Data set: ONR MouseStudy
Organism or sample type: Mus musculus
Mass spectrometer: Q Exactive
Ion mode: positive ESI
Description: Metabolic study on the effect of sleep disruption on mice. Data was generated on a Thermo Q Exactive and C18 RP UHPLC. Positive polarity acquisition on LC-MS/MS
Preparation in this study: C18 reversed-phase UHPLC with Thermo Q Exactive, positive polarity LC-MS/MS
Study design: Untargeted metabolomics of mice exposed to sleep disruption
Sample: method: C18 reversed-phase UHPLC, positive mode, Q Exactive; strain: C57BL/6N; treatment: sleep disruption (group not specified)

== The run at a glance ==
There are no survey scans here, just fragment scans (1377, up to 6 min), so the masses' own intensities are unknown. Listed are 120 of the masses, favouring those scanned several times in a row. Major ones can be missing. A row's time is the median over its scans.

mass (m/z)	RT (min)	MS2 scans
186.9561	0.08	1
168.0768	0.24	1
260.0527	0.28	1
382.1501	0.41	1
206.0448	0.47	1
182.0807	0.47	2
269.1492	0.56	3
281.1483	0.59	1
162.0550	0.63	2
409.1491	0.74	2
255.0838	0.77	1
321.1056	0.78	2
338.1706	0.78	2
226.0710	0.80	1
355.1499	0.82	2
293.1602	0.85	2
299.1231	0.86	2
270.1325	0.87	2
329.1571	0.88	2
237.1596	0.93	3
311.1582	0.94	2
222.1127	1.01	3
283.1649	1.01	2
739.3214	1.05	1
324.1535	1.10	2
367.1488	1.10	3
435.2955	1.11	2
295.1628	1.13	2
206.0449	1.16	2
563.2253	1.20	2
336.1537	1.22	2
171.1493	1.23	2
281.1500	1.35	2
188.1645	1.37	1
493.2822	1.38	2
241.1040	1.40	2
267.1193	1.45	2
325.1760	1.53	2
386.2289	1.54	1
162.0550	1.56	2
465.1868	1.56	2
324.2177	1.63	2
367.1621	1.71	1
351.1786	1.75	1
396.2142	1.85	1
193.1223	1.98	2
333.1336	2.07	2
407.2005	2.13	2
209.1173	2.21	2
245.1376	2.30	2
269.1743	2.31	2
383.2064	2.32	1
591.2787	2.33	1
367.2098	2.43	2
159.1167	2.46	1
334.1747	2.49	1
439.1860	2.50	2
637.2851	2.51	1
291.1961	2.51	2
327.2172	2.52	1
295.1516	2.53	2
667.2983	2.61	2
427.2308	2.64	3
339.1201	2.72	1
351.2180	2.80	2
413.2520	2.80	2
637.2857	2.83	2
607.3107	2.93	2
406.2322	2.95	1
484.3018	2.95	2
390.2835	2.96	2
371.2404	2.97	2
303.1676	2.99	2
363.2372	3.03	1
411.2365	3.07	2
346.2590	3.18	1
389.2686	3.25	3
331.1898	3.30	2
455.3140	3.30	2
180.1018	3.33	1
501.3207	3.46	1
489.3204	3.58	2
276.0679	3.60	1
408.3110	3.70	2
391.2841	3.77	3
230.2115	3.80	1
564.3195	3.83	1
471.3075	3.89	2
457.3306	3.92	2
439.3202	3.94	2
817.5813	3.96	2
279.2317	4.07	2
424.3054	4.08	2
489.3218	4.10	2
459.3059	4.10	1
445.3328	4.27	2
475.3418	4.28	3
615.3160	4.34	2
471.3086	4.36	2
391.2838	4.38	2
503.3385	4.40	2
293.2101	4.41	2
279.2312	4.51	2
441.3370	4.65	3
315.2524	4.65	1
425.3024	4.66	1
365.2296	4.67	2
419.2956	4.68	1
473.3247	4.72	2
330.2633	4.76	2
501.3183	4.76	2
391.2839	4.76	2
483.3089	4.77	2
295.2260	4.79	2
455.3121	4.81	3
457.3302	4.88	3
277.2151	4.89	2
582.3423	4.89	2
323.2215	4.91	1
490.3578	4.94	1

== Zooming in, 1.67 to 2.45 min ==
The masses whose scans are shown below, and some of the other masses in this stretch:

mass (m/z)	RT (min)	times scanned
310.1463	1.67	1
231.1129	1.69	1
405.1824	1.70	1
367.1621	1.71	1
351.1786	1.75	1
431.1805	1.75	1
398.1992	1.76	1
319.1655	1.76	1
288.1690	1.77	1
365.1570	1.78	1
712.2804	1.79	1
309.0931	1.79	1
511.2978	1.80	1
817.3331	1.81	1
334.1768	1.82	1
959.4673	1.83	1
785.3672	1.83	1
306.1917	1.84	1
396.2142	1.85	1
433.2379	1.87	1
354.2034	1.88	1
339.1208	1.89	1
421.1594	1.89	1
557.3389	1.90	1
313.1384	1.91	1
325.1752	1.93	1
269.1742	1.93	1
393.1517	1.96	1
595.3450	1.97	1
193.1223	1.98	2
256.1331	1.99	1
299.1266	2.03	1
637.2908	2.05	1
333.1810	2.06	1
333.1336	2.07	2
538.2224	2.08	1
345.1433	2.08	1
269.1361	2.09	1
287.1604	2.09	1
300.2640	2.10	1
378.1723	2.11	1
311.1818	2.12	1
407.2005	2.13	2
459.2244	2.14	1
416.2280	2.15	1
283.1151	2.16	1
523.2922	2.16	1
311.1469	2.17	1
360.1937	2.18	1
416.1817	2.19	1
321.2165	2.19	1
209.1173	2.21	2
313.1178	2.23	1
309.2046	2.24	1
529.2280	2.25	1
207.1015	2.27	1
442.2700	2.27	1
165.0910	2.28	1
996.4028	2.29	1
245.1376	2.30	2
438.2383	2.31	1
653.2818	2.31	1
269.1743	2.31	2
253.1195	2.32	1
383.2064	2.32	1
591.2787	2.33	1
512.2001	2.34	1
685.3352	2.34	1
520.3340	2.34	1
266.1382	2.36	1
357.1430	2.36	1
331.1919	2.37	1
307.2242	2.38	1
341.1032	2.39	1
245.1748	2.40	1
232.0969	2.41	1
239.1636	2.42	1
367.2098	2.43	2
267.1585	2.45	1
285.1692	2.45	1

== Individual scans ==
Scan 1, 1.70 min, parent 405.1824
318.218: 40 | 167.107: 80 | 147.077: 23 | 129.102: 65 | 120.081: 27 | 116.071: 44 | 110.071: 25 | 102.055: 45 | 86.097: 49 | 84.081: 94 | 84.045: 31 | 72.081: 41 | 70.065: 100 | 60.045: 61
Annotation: Fragments with one fitting formula: 120.081 C8H10N+, 116.071 C5H10NO2+, 102.055 C4H8NO2+, 86.097 C5H12N+, 84.081 C5H10N+, 84.045 C4H6NO+, 72.081 C4H10N+, 70.065 C4H8N+, 60.045 C2H6NO+. Possible markers: 120.081 (phenylalanine immonium), 86.097 (leucine or isoleucine immonium), 84.081 (lysine or pipecolate immonium).

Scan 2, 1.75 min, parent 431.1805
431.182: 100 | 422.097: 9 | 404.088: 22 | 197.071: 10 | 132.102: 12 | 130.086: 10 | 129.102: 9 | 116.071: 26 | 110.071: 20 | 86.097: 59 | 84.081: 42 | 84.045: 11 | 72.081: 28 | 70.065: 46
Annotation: Fragments with one fitting formula: 132.102 C6H14NO2+, 116.071 C5H10NO2+, 86.097 C5H12N+, 84.081 C5H10N+, 84.045 C4H6NO+, 72.081 C4H10N+, 70.065 C4H8N+. Possible markers: 86.097 (leucine or isoleucine immonium), 84.081 (lysine or pipecolate immonium), 84.045 (glutamate or glutamine fragment).

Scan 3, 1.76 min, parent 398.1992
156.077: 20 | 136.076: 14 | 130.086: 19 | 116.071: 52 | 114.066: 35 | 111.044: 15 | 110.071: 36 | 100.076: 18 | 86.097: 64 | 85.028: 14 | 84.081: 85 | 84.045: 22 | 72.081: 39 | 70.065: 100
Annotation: Fragments with one fitting formula: 116.071 C5H10NO2+, 86.097 C5H12N+, 85.028 C4H5O2+, 84.081 C5H10N+, 84.045 C4H6NO+, 72.081 C4H10N+, 70.065 C4H8N+. Possible markers: 86.097 (leucine or isoleucine immonium), 84.081 (lysine or pipecolate immonium), 84.045 (glutamate or glutamine fragment).

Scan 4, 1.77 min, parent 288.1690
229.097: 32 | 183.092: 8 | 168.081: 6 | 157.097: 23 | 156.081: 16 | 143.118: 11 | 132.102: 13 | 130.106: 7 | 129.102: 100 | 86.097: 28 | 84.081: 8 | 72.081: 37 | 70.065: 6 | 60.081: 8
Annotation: Fragments with one fitting formula: 156.081 C11H10N+, 86.097 C5H12N+, 84.081 C5H10N+, 72.081 C4H10N+, 70.065 C4H8N+, 60.081 C3H10N+. Possible markers: 86.097 (leucine or isoleucine immonium).

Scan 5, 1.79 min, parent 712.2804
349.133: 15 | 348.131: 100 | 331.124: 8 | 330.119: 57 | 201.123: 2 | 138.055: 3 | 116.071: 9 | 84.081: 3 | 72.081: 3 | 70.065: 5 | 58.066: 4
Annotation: Formula candidates: C33H46NO16+ 0.45. Fragments with one fitting formula: 116.071 C5H10NO2+, 70.065 C4H8N+.

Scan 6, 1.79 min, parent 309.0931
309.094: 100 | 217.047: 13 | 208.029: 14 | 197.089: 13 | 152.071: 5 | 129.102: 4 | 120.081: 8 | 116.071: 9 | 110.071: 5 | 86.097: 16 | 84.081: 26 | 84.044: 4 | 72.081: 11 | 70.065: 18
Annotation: Fragments with one fitting formula: 116.071 C5H10NO2+, 86.097 C5H12N+, 84.081 C5H10N+, 84.044 C4H6NO+, 72.081 C4H10N+, 70.065 C4H8N+. Possible markers: 86.097 (leucine or isoleucine immonium), 84.081 (lysine or pipecolate immonium), 84.044 (glutamate or glutamine fragment).

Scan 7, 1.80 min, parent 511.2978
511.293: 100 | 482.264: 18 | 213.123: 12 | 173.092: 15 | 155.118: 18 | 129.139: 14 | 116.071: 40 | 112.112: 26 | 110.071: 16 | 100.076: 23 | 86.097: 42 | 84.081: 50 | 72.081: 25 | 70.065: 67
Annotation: Fragments with one fitting formula: 129.139 C7H17N2+, 116.071 C5H10NO2+, 112.112 C7H14N+, 86.097 C5H12N+, 84.081 C5H10N+, 72.081 C4H10N+, 70.065 C4H8N+. Possible markers: 86.097 (leucine or isoleucine immonium), 84.081 (lysine or pipecolate immonium), 70.065 (proline immonium).

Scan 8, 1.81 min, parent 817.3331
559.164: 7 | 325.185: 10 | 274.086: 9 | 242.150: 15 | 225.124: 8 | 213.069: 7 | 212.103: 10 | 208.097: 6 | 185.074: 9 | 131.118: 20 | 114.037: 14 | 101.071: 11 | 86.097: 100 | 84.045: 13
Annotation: Fragments with one fitting formula: 101.071 C4H9N2O+, 86.097 C5H12N+, 84.045 C4H6NO+. Possible markers: 86.097 (leucine or isoleucine immonium).

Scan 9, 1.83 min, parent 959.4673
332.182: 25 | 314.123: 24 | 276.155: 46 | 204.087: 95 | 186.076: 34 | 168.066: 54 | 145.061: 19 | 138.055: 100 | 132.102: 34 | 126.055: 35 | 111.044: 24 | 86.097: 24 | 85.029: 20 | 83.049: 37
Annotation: Fragments with one fitting formula: 86.097 C5H12N+, 85.029 C4H5O2+. Possible markers: 86.097 (leucine or isoleucine immonium).

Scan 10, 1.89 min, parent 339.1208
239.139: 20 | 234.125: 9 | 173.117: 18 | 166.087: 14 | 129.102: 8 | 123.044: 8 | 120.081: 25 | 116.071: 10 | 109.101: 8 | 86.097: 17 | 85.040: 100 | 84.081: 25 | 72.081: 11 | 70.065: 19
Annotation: Formula candidates: C15H20ClN4O3+ 0.10. Fragments with one fitting formula: 120.081 C8H10N+, 116.071 C5H10NO2+, 109.101 C8H13+, 86.097 C5H12N+, 85.040 C3H5N2O+, 84.081 C5H10N+, 72.081 C4H10N+, 70.065 C4H8N+. Possible markers: 120.081 (phenylalanine immonium), 86.097 (leucine or isoleucine immonium), 84.081 (lysine or pipecolate immonium).

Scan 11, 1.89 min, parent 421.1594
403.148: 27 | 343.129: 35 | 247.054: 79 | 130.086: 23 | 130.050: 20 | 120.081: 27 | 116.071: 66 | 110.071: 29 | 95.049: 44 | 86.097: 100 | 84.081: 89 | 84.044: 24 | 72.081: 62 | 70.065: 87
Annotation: Losses from the precursor: H2O to 403.148. Fragments with one fitting formula: 130.050 C5H8NO3+, 120.081 C8H10N+, 116.071 C5H10NO2+, 86.097 C5H12N+, 84.081 C5H10N+, 84.044 C4H6NO+, 72.081 C4H10N+, 70.065 C4H8N+. Possible markers: 120.081 (phenylalanine immonium), 86.097 (leucine or isoleucine immonium), 84.081 (lysine or pipecolate immonium).

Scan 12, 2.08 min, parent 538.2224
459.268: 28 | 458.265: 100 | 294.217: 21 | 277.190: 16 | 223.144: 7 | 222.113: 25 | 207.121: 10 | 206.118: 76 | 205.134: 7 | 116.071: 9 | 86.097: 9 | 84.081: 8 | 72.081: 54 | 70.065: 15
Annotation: C25H36N3O8S+; most likely C25H35N3O8S as [M+H]+. No structure assigned. Confidence 0.78.
Annotated peaks: m/z 458.265 C25H36N3O5+ | m/z 294.217 C16H28N3O2+ | m/z 277.190 C16H25N2O2+ | m/z 223.144 C12H19N2O2+ | m/z 222.113 C12H16NO3+ | m/z 206.118 C12H16NO2+ | m/z 205.134 C12H17N2O+ | m/z 116.071 C5H10NO2+ | m/z 86.097 C5H12N+ | m/z 84.081 C5H10N+ | m/z 72.081 C4H10N+ | m/z 70.065 C4H8N+

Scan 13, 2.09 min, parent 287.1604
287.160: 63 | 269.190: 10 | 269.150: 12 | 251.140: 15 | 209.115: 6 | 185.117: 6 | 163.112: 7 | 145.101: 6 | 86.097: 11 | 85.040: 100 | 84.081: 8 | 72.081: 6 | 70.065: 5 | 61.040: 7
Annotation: Ion formula probably C13H23N2O5+. Confidence 0.72.
Annotated peaks: m/z 287.160 C13H23N2O5+ (precursor) | m/z 269.150 C13H21N2O4+ | m/z 251.140 C13H19N2O3+ | m/z 185.117 C10H17O3+ | m/z 163.112 C11H15O+ | m/z 145.101 C11H13+ | m/z 86.097 C5H12N+ | m/z 85.040 C3H5N2O+ | m/z 84.081 C5H10N+ | m/z 72.081 C4H10N+ | m/z 70.065 C4H8N+

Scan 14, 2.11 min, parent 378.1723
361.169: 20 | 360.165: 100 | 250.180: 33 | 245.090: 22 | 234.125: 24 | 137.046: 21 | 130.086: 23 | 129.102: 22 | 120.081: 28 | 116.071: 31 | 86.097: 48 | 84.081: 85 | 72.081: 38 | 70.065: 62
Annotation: Ion formula probably C16H28NO9+. Confidence 0.70.
Annotated peaks: m/z 360.165 C16H26NO8+ | m/z 245.090 C10H15NO6+• | m/z 234.125 C14H18O3+• | m/z 137.046 C7H7NO2+• | m/z 130.086 C6H12NO2+ | m/z 120.081 C8H10N+ | m/z 116.071 C5H10NO2+ | m/z 86.097 C5H12N+ | m/z 84.081 C5H10N+ | m/z 72.081 C4H10N+ | m/z 70.065 C4H8N+

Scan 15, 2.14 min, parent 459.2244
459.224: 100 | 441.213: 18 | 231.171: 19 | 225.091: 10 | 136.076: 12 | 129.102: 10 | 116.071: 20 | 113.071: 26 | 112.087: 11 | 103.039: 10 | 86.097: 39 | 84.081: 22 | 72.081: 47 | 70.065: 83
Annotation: Formula candidates: C23H31N4O6+ 0.18. Losses from the precursor: H2O to 441.213. Fragments with one fitting formula: 136.076 C8H10NO+, 116.071 C5H10NO2+, 113.071 C5H9N2O+, 103.039 C4H7O3+, 86.097 C5H12N+, 84.081 C5H10N+, 72.081 C4H10N+, 70.065 C4H8N+. Possible markers: 86.097 (leucine or isoleucine immonium), 84.081 (lysine or pipecolate immonium), 70.065 (proline immonium).

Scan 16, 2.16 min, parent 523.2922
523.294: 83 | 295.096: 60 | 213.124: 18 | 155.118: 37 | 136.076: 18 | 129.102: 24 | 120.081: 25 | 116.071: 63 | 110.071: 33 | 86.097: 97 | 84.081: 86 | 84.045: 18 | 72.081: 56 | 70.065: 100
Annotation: Fragments with one fitting formula: 155.118 C8H15N2O+, 120.081 C8H10N+, 116.071 C5H10NO2+, 86.097 C5H12N+, 84.081 C5H10N+, 84.045 C4H6NO+, 72.081 C4H10N+, 70.065 C4H8N+. Possible markers: 120.081 (phenylalanine immonium), 86.097 (leucine or isoleucine immonium), 84.081 (lysine or pipecolate immonium).

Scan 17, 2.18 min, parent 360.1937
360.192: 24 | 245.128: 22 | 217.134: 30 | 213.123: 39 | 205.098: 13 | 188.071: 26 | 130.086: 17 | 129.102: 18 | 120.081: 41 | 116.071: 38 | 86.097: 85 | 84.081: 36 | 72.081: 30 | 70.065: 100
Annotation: [M+H]+ of C19H25N3O4; a weak lead is Phe-Pro-Pro, NC(Cc1ccccc1)C(=O)N1CCCC1C(=O)N1CCCC1C(=O)O or something close to it. Confidence 0.67. Likely class: Polypeptides.
Annotated peaks: m/z 360.192 C19H26N3O4+ (precursor) | m/z 245.128 C14H17N2O2+ | m/z 217.134 C13H17N2O+ | m/z 213.123 C10H17N2O3+ | m/z 205.098 C11H13N2O2+ | m/z 188.071 C11H10NO2+ | m/z 130.086 C6H12NO2+ | m/z 129.102 C6H13N2O+ | m/z 120.081 C8H10N+ | m/z 116.071 C5H10NO2+ | m/z 86.097 C5H12N+ | m/z 84.081 C5H10N+ | m/z 72.081 C4H10N+ | m/z 70.065 C4H8N+

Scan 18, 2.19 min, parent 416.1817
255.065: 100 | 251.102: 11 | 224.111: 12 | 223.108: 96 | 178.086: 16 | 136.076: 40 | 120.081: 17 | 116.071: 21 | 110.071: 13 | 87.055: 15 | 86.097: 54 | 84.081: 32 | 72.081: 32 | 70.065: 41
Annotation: [M+H]+ of C21H25N3O6; a weak lead is Ser-Tyr-Phe, NC(CO)C(=O)NC(Cc1ccc(O)cc1)C(=O)NC(Cc1ccccc1)C(=O)O or something close to it. Confidence 0.67.
Annotated peaks: m/z 255.065 C15H11O4+ | m/z 251.102 C12H15N2O4+ | m/z 223.108 C11H15N2O3+ | m/z 178.086 C10H12NO2+ | m/z 136.076 C8H10NO+ | m/z 120.081 C8H10N+ | m/z 116.071 C5H10NO2+ | m/z 110.071 C5H8N3+ | m/z 87.055 C3H7N2O+ | m/z 86.097 C5H12N+ | m/z 84.081 C5H10N+ | m/z 72.081 C4H10N+ | m/z 70.065 C4H8N+

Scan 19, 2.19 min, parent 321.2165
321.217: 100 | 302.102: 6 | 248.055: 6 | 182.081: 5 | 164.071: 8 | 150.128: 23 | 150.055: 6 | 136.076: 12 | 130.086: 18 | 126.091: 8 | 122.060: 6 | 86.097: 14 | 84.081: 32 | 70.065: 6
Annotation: C18H29N2O3+; most likely C18H28N2O3 as [M+H]+. No structure assigned. Confidence 0.70.
Annotated peaks: m/z 321.217 C18H29N2O3+ (precursor) | m/z 182.081 C9H12NO3+ | m/z 164.071 C9H10NO2+ | m/z 150.128 C10H16N+ | m/z 150.055 C8H8NO2+ | m/z 136.076 C8H10NO+ | m/z 130.086 C6H12NO2+ | m/z 126.091 C7H12NO+ | m/z 122.060 C7H8NO+ | m/z 86.097 C5H12N+ | m/z 84.081 C5H10N+ | m/z 70.065 C4H8N+

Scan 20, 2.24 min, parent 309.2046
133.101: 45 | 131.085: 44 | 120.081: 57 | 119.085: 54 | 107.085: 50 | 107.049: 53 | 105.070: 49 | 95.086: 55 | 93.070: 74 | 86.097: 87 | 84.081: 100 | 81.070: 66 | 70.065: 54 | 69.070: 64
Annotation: Fragments with one fitting formula: 131.085 C10H11+, 120.081 C8H10N+, 119.085 C9H11+, 107.085 C8H11+, 105.070 C8H9+, 95.086 C7H11+, 93.070 C7H9+, 86.097 C5H12N+, 84.081 C5H10N+, 81.070 C6H9+, 70.065 C4H8N+, 69.070 C5H9+. Possible markers: 120.081 (phenylalanine immonium), 86.097 (leucine or isoleucine immonium), 84.081 (lysine or pipecolate immonium).

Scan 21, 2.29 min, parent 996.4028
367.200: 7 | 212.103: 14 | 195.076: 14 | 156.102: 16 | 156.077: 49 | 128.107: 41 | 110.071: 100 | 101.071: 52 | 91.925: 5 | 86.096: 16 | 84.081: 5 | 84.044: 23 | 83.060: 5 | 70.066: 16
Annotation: Fragments with one fitting formula: 156.102 C8H14NO2+, 101.071 C4H9N2O+, 86.096 C5H12N+, 84.044 C4H6NO+, 70.066 C4H8N+. Possible markers: 86.096 (leucine or isoleucine immonium), 84.044 (glutamate or glutamine fragment), 70.066 (proline immonium).

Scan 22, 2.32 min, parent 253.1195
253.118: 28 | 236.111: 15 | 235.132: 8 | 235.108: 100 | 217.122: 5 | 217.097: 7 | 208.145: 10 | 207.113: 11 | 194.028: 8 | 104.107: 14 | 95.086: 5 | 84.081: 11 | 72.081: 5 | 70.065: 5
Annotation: Ion formula probably C12H17N2O4+. Another ion of the same compound would help confirm this. Confidence 0.55.
Annotated peaks: m/z 253.118 C12H17N2O4+ (precursor) | m/z 235.108 C12H15N2O3+ | m/z 217.097 C12H13N2O2+ | m/z 207.113 C11H15N2O2+ | m/z 95.086 C7H11+ | m/z 84.081 C5H10N+ | m/z 72.081 C4H10N+ | m/z 70.065 C4H8N+

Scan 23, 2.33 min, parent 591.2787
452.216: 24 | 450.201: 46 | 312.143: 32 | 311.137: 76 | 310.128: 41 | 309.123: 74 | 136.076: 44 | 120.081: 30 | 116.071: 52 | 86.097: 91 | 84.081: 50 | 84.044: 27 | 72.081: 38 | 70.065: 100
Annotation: Fragments with one fitting formula: 120.081 C8H10N+, 116.071 C5H10NO2+, 86.097 C5H12N+, 84.081 C5H10N+, 84.044 C4H6NO+, 72.081 C4H10N+, 70.065 C4H8N+. Possible markers: 120.081 (phenylalanine immonium), 86.097 (leucine or isoleucine immonium), 84.081 (lysine or pipecolate immonium).

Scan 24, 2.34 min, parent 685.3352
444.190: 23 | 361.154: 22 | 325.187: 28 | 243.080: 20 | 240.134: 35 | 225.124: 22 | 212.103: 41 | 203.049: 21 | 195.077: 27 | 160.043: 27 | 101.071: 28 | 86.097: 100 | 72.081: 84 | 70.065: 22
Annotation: Fragments with one fitting formula: 101.071 C4H9N2O+, 86.097 C5H12N+, 72.081 C4H10N+, 70.065 C4H8N+. Possible markers: 86.097 (leucine or isoleucine immonium), 70.065 (proline immonium).

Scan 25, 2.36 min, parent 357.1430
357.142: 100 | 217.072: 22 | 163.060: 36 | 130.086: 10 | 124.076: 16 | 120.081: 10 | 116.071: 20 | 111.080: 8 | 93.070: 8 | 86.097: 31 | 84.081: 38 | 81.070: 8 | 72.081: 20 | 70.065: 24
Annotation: Ion formula probably C17H22N2NaO5+. Another ion of the same compound would help confirm this. Confidence 0.52.
Annotated peaks: m/z 357.142 C17H22N2NaO5+ (precursor) | m/z 217.072 C10H12NNaO3+• | m/z 163.060 C6H11O5+ | m/z 130.086 C6H12NO2+ | m/z 124.076 C7H10NO+ | m/z 120.081 C8H10N+ | m/z 116.071 C5H10NO2+ | m/z 111.080 C7H11O+ | m/z 93.070 C7H9+ | m/z 86.097 C5H12N+ | m/z 84.081 C5H10N+ | m/z 81.070 C6H9+ | m/z 72.081 C4H10N+ | m/z 70.065 C4H8N+

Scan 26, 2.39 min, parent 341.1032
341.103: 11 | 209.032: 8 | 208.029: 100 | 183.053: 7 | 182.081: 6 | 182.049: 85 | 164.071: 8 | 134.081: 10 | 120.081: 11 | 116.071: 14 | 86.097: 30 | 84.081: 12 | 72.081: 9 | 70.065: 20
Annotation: Fragments with one fitting formula: 134.081 C5H12NO3+, 120.081 C8H10N+, 116.071 C5H10NO2+, 86.097 C5H12N+, 84.081 C5H10N+, 72.081 C4H10N+, 70.065 C4H8N+. Possible markers: 86.097 (leucine or isoleucine immonium), 70.065 (proline immonium).

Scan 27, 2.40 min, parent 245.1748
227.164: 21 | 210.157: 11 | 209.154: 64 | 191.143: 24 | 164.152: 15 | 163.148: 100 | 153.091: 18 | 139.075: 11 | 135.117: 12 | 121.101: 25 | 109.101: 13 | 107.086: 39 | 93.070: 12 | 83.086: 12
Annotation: C13H25O4+; most likely C13H24O4 as [M+H]+. No structure assigned. Confidence 0.99.
Annotated peaks: m/z 227.164 C13H23O3+ | m/z 209.154 C13H21O2+ | m/z 191.143 C13H19O+ | m/z 163.148 C12H19+ | m/z 135.117 C10H15+ | m/z 109.101 C8H13+ | m/z 107.086 C8H11+ | m/z 93.070 C7H9+ | m/z 83.086 C6H11+

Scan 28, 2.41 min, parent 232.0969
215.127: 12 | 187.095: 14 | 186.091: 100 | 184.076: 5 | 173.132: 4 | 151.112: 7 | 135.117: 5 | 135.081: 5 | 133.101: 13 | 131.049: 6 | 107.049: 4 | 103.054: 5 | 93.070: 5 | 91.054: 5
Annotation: The ion is C13H14NO3+. Confidence 0.97.
Annotated peaks: m/z 186.091 C12H12NO+ | m/z 184.076 C12H10NO+ | m/z 135.081 C9H11O+ | m/z 131.049 C9H7O+ | m/z 103.054 C8H7+ | m/z 93.070 C7H9+ | m/z 91.054 C7H7+
Chance of each structure for C13H13NO3 [M+H]+: 2-(furan-2-ylamino)-3-phenylpropanoic acid, O=C(O)C(Cc1ccccc1)Nc1ccco1 (6%) | O=C(O)C(Cc1ccccc1)N1CC=CC1=O (in silico) (5%) | something else (89%)

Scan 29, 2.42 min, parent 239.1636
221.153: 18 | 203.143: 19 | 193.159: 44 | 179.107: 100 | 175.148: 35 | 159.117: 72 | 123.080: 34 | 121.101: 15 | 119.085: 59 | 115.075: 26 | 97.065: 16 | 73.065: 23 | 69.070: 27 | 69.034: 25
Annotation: C14H23O3+; most likely C14H22O3 as [M+H]+. No structure assigned. Confidence 0.79.
Annotated peaks: m/z 221.153 C14H21O2+ | m/z 203.143 C14H19O+ | m/z 193.159 C13H21O+ | m/z 179.107 C11H15O2+ | m/z 175.148 C13H19+ | m/z 159.117 C12H15+ | m/z 123.080 C8H11O+ | m/z 119.085 C9H11+ | m/z 115.075 C6H11O2+ | m/z 97.065 C6H9O+ | m/z 73.065 C4H9O+ | m/z 69.070 C5H9+ | m/z 69.034 C4H5O+

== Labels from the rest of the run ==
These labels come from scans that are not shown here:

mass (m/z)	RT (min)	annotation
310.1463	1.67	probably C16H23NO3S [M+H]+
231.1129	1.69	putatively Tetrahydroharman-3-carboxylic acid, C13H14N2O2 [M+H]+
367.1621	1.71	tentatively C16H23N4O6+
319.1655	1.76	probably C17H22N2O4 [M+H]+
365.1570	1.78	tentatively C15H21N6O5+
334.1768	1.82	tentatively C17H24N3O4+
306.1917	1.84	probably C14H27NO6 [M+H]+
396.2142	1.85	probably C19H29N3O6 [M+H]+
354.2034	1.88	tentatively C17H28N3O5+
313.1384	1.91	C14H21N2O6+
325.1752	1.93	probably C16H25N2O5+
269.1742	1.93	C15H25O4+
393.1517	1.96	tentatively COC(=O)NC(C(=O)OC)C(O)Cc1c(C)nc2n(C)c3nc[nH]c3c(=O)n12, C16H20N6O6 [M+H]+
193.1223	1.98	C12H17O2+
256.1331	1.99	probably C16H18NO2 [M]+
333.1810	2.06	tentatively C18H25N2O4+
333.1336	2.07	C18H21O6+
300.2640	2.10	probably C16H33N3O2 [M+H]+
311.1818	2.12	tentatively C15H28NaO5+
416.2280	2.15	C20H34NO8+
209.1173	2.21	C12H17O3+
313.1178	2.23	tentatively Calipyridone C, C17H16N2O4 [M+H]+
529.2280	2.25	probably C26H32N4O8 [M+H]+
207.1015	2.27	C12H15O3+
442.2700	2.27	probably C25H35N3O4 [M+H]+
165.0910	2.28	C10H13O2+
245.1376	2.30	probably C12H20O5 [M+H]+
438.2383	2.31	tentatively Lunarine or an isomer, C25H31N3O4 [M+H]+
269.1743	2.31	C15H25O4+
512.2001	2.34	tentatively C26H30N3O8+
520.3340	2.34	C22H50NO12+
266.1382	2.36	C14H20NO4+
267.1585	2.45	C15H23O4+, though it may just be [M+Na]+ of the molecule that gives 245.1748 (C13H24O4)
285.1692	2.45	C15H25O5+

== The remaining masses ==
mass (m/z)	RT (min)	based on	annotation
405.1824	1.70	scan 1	unknown
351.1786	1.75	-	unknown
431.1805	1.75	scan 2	unknown
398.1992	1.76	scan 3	unknown
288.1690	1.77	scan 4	unknown
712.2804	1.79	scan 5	unknown
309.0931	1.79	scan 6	unknown
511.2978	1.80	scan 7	unknown
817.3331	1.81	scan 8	unknown
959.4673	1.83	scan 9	unknown
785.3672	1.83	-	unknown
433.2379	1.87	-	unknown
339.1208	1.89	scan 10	unknown
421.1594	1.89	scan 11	unknown
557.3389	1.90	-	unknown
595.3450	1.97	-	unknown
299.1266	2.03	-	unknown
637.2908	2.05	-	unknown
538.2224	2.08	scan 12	probably C25H35N3O8S [M+H]+
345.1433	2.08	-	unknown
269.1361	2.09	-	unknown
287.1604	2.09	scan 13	tentatively C13H23N2O5+
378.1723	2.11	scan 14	tentatively C16H28NO9+
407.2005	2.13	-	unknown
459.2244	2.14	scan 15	unknown
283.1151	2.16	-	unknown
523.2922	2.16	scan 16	unknown
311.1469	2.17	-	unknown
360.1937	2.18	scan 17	tentatively Phe-Pro-Pro or an isomer, C19H25N3O4 [M+H]+
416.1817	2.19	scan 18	tentatively Ser-Tyr-Phe or an isomer, C21H25N3O6 [M+H]+
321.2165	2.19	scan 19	probably C18H28N2O3 [M+H]+
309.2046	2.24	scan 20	unknown
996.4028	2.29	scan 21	unknown
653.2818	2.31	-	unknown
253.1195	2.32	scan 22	tentatively C12H17N2O4+
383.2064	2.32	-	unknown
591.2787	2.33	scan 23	unknown
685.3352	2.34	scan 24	unknown
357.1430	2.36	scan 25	tentatively C17H22N2NaO5+
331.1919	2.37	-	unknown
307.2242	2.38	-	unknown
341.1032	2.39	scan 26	unknown
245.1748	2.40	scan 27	probably C13H24O4 [M+H]+
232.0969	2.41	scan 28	C13H14NO3+
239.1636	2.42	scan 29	probably C14H22O3 [M+H]+
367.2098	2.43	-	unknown